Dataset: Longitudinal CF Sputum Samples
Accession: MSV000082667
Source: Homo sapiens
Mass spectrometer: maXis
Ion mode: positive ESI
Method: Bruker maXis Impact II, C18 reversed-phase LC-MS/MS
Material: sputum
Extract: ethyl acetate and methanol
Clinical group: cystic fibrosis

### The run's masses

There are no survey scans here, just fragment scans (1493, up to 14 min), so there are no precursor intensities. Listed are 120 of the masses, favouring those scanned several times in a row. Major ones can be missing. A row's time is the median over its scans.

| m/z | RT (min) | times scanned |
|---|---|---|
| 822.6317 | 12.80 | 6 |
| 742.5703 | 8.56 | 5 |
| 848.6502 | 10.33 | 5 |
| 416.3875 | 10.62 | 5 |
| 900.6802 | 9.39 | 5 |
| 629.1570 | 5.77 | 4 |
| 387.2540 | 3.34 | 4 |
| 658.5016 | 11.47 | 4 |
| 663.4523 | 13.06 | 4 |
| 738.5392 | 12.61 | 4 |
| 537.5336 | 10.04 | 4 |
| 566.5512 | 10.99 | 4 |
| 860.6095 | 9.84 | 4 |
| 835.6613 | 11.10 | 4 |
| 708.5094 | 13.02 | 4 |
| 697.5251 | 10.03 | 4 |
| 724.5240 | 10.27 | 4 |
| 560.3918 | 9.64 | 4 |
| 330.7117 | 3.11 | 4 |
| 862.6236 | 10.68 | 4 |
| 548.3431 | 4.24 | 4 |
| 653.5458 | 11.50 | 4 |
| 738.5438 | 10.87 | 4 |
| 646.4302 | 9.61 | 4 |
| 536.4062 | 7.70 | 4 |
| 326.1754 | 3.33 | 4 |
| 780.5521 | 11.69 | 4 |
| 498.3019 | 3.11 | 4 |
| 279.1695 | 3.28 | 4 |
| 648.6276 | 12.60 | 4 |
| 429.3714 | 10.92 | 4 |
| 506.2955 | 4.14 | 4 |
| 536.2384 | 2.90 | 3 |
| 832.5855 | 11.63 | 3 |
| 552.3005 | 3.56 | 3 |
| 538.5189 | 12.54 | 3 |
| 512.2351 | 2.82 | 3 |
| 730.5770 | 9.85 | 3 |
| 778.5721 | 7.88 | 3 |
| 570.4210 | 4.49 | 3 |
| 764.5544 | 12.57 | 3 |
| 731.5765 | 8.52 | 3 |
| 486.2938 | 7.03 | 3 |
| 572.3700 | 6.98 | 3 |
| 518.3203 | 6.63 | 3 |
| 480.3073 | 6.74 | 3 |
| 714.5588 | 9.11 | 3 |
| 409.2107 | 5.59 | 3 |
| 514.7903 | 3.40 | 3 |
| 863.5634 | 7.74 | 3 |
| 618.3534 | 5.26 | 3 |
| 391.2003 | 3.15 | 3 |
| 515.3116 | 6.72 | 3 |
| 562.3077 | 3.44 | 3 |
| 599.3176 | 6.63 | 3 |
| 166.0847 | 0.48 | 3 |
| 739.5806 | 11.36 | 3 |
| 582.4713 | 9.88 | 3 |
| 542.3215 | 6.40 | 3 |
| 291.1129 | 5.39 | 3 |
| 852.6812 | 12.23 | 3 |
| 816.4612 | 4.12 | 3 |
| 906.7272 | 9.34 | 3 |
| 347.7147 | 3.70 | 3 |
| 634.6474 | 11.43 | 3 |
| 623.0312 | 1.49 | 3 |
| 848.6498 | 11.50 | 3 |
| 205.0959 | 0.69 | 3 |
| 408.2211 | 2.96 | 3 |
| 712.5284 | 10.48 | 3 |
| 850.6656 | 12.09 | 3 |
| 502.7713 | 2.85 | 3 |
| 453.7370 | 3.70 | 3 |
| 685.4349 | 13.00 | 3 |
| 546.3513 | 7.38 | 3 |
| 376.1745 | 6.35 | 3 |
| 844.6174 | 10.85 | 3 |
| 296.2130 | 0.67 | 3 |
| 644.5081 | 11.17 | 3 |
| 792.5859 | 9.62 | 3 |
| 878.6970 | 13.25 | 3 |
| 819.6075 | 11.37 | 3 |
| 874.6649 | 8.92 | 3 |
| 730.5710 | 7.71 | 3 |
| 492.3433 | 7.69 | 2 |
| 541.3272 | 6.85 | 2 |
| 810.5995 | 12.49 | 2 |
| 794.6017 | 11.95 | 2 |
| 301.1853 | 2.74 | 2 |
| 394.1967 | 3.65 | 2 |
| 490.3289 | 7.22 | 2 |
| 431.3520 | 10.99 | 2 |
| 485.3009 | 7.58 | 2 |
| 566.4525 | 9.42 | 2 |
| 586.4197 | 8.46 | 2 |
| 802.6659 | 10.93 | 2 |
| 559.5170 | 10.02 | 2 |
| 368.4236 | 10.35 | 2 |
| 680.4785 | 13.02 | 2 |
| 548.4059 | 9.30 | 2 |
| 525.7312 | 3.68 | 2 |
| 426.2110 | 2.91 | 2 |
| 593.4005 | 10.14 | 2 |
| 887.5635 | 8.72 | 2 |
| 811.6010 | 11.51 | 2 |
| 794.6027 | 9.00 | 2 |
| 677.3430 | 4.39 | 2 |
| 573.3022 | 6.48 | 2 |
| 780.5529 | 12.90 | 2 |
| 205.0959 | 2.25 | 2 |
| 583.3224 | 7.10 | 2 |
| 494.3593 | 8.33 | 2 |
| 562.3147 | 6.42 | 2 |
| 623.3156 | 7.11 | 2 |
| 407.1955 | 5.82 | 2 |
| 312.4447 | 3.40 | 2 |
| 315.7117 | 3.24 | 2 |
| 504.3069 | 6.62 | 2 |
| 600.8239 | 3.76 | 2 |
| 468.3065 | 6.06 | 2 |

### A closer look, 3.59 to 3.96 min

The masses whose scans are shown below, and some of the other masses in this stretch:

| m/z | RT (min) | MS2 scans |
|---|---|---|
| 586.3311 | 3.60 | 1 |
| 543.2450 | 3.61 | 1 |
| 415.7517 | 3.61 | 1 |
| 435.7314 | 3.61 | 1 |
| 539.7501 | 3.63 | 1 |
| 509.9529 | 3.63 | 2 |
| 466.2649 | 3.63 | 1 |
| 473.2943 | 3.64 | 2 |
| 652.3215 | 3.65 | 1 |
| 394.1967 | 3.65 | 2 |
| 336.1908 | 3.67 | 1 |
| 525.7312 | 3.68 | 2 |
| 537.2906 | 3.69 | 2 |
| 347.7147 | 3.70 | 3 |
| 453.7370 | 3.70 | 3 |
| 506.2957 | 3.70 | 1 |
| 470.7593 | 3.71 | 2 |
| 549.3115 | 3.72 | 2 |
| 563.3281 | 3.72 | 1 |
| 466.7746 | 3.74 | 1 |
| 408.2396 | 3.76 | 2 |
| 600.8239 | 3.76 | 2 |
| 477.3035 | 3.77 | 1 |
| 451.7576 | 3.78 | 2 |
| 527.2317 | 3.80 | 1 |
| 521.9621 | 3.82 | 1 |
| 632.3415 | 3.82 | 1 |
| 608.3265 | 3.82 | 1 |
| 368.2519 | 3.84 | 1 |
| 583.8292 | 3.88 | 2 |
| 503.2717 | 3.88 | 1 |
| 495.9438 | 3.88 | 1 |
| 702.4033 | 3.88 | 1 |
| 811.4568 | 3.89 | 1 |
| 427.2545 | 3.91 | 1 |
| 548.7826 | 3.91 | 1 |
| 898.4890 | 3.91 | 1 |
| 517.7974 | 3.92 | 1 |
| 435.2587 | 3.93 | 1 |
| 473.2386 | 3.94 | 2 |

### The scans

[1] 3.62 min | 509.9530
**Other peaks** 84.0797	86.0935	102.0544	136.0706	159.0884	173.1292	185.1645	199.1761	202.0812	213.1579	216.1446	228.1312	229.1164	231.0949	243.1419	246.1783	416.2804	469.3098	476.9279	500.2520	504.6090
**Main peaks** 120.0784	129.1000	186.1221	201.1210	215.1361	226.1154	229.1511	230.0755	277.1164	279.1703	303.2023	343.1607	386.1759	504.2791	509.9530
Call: By mass alone: 102.0544 C4H8NO2+, 84.0797 C5H10N+. Possible markers: 84.0797 (lysine or pipecolate immonium). No confident formula. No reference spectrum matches.

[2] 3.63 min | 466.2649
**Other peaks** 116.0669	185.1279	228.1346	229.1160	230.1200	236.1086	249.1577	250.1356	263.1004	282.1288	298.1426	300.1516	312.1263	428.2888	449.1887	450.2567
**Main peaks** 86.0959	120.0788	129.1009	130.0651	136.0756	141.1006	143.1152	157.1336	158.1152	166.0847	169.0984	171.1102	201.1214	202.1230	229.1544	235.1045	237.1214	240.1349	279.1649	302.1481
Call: Tentative composition C22H36N5O6+. A better scan would help confirm this. Confidence 0.65.
Peak assignments:
86.0959 C5H12N+
120.0788 C8H10N+
129.1009 C6H13N2O+
130.0651 C9H8N+
136.0756 C8H10NO+
141.1006 C7H13N2O+
166.0847 C9H12NO2+
185.1279 C9H17N2O2+
201.1214 C9H17N2O3+
229.1160 C10H17N2O4+
229.1544 C11H21N2O3+
237.1214 C12H17N2O3+
249.1577 C14H21N2O2+
263.1004 C13H15N2O4+
279.1649 C10H23N4O5+ loss of C12H13NO
282.1288 C12H18N4O4+•
300.1516 C13H22N3O5+ loss of C9H14N2O
302.1481 C16H20N3O3+ loss of C6H16N2O3
312.1263 C12H18N5O5+ loss of C10H18O

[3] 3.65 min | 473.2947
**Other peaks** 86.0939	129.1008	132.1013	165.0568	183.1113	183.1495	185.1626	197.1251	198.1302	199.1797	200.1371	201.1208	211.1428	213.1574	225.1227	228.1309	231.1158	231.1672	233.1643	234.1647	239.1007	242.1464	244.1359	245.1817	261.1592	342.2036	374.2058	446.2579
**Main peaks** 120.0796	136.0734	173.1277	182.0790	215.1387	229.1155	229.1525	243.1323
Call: Tentative composition C22H41N4O7+. A better scan would help confirm this. Confidence 0.77.
Peak assignments:
120.0796 C8H10N+
129.1008 C6H13N2O+
132.1013 C6H14NO2+
165.0568 C12H7N+•
173.1277 C8H17N2O2+
182.0790 C9H12NO3+
183.1113 C9H15N2O2+
185.1626 C10H21N2O+
199.1797 C11H23N2O+
200.1371 C9H18N3O2+
201.1208 C9H17N2O3+
211.1428 C11H19N2O2+
213.1574 C11H21N2O2+
215.1387 C10H19N2O3+
225.1227 C11H17N2O3+
228.1309 C10H18N3O3+
229.1155 C10H17N2O4+
229.1525 C11H21N2O3+
231.1158 C18H15+
231.1672 C11H23N2O3+
233.1643 C14H21N2O+
239.1007 C11H15N2O4+
242.1464 C11H20N3O3+
243.1323 C11H19N2O4+
342.2036 C21H28NO3+
374.2058 C20H28N3O4+

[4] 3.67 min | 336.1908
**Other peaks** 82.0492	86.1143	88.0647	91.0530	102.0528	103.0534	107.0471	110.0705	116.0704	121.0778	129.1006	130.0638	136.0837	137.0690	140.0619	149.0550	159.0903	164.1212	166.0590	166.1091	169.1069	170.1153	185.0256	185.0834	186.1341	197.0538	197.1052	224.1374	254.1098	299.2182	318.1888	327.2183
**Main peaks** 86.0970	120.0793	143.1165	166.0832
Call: Likely formula C17H25N3O4 ([M+H]+, ion C17H26N3O4+). Confidence 0.79.
Peak assignments:
91.0530 C7H7+
103.0534 C8H7+
110.0705 C5H8N3+
116.0704 C5H10NO2+
120.0793 C8H10N+
129.1006 C6H13N2O+
130.0638 C9H8N+
137.0690 C7H9N2O+ loss of C10H17NO3
143.1165 C7H15N2O+ loss of C10H11NO3
149.0550 C4H9N2O4+ loss of C13H17N
159.0903 C10H11N2+ loss of C7H15NO4
166.0590 C7H8N3O2+ loss of C10H18O2
170.1153 C9H16NO2+ loss of C8H10N2O2
197.0538 C8H9N2O4+ loss of C9H17N
224.1374 C11H18N3O2+ loss of C6H8O2
254.1098 C11H16N3O4+ loss of C6H10
Candidates for C17H25N3O4 [M+H]+, with the chance of each:
Gly-Leu-Phe, CC(C)CC(NC(=O)CN)C(=O)NC(Cc1ccccc1)C(=O)O, p=0.31
Leu-Gly-Phe, CC(C)CC(N)C(=O)NCC(=O)NC(Cc1ccccc1)C(=O)O, p=0.10
Gly-Ile-Phe, CCC(C)C(NC(=O)CN)C(=O)NC(Cc1ccccc1)C(=O)O, p=0.05
Val-Ala-Phe, CC(NC(=O)C(N)C(C)C)C(=O)NC(Cc1ccccc1)C(=O)O, p=0.05
Ile-Gly-Phe, CCC(C)C(N)C(=O)NCC(=O)NC(Cc1ccccc1)C(=O)O, p=0.03
not listed, p=0.46

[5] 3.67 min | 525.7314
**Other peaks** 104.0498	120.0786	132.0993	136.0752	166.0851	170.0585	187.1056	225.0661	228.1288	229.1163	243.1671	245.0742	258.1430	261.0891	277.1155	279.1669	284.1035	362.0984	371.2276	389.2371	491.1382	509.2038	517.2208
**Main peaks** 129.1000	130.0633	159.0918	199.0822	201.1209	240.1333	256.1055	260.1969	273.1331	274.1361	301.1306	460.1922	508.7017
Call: Losses from the precursor: NH3 to 508.7017. By mass alone: 136.0752 C8H10NO+, 104.0498 C7H6N+. No confident formula. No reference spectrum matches.

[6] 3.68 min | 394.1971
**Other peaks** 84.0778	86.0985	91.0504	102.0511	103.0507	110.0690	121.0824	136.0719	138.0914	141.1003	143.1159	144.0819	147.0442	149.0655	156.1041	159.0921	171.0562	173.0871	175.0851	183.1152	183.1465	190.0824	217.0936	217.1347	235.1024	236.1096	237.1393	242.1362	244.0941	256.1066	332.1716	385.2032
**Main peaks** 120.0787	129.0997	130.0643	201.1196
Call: Likely formula C19H27N3O6 ([M+H]+, ion C19H28N3O6+). A better scan would help confirm this. Confidence 0.92.
Peak assignments:
91.0504 C2H7N2O2+
120.0787 C8H10N+
130.0643 C9H8N+
141.1003 C7H13N2O+
143.1159 C7H15N2O+
175.0851 C10H11N2O+
183.1152 C14H15+
183.1465 C10H19N2O+
236.1096 C9H18NO6+ loss of C10H10N2
242.1362 C12H20NO4+ loss of C7H8N2O2
244.0941 C14H14NO3+ loss of C5H14N2O3
256.1066 C16H16O3+•
Candidates for C19H27N3O6 [M+H]+, with the chance of each:
Asp-Phe-Leu, CC(C)CC(NC(=O)C(Cc1ccccc1)NC(=O)C(N)CC(=O)O)C(=O)O, p=0.14
Asp-Phe-Ile, CCC(C)C(NC(=O)C(Cc1ccccc1)NC(=O)C(N)CC(=O)O)C(=O)O, p=0.11
not listed, p=0.75

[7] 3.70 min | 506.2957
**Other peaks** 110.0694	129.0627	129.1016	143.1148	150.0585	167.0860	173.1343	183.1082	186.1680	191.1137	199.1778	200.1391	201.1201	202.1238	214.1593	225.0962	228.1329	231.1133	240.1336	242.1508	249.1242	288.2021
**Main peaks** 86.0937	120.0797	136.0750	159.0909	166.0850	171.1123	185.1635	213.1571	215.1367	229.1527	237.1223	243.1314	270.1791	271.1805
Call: Likely formula C25H39N5O6 ([M+H]+, ion C25H40N5O6+). Confidence 0.85. Likely class: Polypeptides.
Peak assignments:
110.0694 C5H8N3+
120.0797 C8H10N+
129.1016 C6H13N2O+
136.0750 C8H10NO+
159.0909 C10H11N2+
166.0850 C9H12NO2+
171.1123 C8H15N2O2+
183.1082 C4H15N4O4+
185.1635 C10H21N2O+
199.1778 C11H23N2O+
213.1571 C11H21N2O2+
215.1367 C10H19N2O3+
225.0962 C9H13N4O3+
228.1329 C10H18N3O3+
229.1527 C11H21N2O3+
231.1133 C18H15+
237.1223 C12H17N2O3+
243.1314 C11H19N2O4+
249.1242 C18H17O+
270.1791 C13H24N3O3+

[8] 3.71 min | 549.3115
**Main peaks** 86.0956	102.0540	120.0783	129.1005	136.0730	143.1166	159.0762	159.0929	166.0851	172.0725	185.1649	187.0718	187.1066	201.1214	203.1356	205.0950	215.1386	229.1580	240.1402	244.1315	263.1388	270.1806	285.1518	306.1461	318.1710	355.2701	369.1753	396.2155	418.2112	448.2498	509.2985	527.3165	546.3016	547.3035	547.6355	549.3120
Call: By mass alone: 102.0540 C4H8NO2+, 86.0956 C5H12N+. Possible markers: 86.0956 (leucine or isoleucine immonium). No confident formula. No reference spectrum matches.

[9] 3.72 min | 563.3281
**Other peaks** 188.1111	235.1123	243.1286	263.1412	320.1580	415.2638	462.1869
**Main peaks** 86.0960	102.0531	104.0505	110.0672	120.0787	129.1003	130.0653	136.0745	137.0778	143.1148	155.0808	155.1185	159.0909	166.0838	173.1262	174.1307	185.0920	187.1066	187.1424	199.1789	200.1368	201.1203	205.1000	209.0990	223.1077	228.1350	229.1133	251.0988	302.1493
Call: By mass alone: 102.0531 C4H8NO2+, 86.0960 C5H12N+. Possible markers: 86.0960 (leucine or isoleucine immonium). No confident formula. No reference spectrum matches.

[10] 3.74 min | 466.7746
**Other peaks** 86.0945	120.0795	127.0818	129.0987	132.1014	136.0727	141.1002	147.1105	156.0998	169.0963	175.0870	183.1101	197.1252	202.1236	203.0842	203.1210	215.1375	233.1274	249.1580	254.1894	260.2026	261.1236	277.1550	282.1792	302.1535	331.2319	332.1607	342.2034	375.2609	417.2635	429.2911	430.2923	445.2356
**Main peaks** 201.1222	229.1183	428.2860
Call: By mass alone: 147.1105 C6H15N2O2+, 132.1014 C6H14NO2+, 120.0795 C8H10N+. Possible markers: 120.0795 (phenylalanine immonium). No confident formula. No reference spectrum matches.

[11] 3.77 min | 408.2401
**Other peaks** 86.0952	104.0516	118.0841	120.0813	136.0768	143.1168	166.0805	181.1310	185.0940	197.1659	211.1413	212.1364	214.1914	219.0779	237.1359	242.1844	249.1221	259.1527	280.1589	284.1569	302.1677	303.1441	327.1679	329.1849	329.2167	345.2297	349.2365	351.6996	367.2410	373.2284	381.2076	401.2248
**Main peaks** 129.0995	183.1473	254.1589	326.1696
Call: By mass alone: 118.0841 C5H12NO2+, 86.0952 C5H12N+. No confident formula. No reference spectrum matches.

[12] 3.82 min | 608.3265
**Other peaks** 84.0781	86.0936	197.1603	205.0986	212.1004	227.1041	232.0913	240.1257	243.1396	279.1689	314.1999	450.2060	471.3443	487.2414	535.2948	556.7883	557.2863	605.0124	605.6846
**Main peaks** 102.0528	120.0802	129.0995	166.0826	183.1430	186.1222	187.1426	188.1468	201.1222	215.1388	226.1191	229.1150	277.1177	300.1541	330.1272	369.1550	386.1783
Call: Tentative composition C29H46N5O9+. Confidence 0.59.
Peak assignments:
120.0802 C8H10N+
186.1222 C8H16N3O2+
187.1426 C9H19N2O2+
201.1222 C9H17N2O3+
205.0986 C16H13+
212.1004 C9H14N3O3+
215.1388 C13H17N3+•
227.1041 C15H15O2+
232.0913 C8H14N3O5+
277.1177 C14H17N2O4+
279.1689 C15H23N2O3+
300.1541 C13H22N3O5+
314.1999 C10H28N5O6+
369.1550 C21H23NO5+•
450.2060 C23H32NO8+ loss of C6H14N4O
471.3443 C28H45N3O3+•
487.2414 C26H35N2O7+ loss of C3H11N3O2
535.2948 C28H43N2O8+ loss of CH3N3O

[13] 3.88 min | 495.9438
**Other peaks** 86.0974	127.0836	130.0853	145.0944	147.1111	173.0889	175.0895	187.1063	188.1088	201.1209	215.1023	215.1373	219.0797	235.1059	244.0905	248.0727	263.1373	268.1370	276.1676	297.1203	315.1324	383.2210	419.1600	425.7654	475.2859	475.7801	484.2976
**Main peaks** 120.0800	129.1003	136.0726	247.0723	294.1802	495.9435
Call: By mass alone: 147.1111 C6H15N2O2+, 120.0800 C8H10N+. Possible markers: 120.0800 (phenylalanine immonium). No confident formula. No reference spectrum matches.

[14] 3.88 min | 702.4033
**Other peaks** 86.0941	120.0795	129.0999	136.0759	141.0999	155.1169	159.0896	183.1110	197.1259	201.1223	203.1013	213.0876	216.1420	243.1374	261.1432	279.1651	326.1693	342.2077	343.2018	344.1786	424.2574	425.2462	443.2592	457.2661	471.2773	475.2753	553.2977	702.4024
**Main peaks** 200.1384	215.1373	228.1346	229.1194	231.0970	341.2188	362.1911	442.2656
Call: Likely formula C31H55N7O11 ([M+H]+, ion C31H56N7O11+). Confidence 0.89. Likely class: Carboxylic acids and derivatives.
Peak assignments:
120.0795 C8H10N+
155.1169 C8H15N2O+
159.0896 C10H11N2+
183.1110 C9H15N2O2+
197.1259 C10H17N2O2+
200.1384 C9H18N3O2+
201.1223 C9H17N2O3+
213.0876 C10H9N6+
215.1373 C10H19N2O3+
229.1194 C15H17O2+
279.1651 C10H23N4O5+
341.2188 C21H29N2O2+
343.2018 C25H27O+
457.2661 C23H39NO8+•
702.4024 C31H56N7O11+ (precursor)

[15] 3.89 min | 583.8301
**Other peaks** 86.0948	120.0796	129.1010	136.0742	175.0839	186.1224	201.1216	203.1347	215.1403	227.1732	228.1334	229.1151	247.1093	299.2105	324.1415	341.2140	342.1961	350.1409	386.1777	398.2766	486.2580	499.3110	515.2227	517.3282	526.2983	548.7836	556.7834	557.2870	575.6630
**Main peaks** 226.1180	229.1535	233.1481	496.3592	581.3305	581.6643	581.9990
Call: By mass alone: 120.0796 C8H10N+, 86.0948 C5H12N+. No confident formula. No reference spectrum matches.

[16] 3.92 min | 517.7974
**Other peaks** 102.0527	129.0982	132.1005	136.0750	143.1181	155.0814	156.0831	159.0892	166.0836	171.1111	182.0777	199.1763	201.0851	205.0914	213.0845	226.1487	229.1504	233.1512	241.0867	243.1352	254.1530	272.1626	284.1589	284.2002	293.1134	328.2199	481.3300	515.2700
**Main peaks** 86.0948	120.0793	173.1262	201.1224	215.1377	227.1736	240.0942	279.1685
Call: By mass alone: 136.0750 C8H10NO+, 120.0793 C8H10N+, 86.0948 C5H12N+. Possible markers: 120.0793 (phenylalanine immonium), 86.0948 (leucine or isoleucine immonium). No confident formula. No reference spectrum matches.

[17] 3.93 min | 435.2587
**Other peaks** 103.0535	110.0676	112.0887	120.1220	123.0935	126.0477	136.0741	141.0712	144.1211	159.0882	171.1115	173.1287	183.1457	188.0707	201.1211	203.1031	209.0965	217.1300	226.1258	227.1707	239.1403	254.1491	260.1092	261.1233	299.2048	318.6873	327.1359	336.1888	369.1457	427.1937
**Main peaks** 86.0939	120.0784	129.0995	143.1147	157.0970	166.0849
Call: The ion is C22H35N4O5+. A better scan would help confirm this.

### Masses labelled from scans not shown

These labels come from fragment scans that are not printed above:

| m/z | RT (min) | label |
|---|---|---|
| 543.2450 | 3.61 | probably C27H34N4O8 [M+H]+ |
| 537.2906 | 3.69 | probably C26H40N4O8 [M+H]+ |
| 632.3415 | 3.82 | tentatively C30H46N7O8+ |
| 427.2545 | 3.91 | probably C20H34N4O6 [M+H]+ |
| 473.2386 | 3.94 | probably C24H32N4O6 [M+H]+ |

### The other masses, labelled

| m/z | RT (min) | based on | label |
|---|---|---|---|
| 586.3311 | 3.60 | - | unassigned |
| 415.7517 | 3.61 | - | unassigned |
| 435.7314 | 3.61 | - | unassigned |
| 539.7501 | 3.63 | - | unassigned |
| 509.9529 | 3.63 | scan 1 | unassigned |
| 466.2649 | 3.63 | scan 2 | tentatively C22H36N5O6+ |
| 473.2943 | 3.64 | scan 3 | tentatively C22H41N4O7+ |
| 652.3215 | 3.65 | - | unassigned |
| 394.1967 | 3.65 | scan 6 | probably C19H27N3O6 [M+H]+ |
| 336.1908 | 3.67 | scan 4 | probably C17H25N3O4 [M+H]+ |
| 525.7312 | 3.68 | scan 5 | unassigned |
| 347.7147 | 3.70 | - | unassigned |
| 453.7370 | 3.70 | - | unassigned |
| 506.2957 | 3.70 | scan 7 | probably C25H39N5O6 [M+H]+ |
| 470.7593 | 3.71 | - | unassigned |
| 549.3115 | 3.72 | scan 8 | unassigned |
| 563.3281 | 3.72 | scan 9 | unassigned |
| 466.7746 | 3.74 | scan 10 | unassigned |
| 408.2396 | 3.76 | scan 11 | unassigned |
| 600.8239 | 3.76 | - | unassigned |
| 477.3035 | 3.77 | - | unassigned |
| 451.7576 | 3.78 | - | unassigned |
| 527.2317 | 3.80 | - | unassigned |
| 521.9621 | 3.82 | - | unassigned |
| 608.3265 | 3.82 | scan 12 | tentatively C29H46N5O9+ |
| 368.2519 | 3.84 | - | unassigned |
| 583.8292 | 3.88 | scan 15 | unassigned |
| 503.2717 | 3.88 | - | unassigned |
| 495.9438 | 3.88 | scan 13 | unassigned |
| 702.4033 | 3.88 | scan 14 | probably C31H55N7O11 [M+H]+ |
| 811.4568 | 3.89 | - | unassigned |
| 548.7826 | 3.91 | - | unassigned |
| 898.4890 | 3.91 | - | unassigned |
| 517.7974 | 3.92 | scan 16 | unassigned |
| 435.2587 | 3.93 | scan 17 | probably C22H35N4O5+ |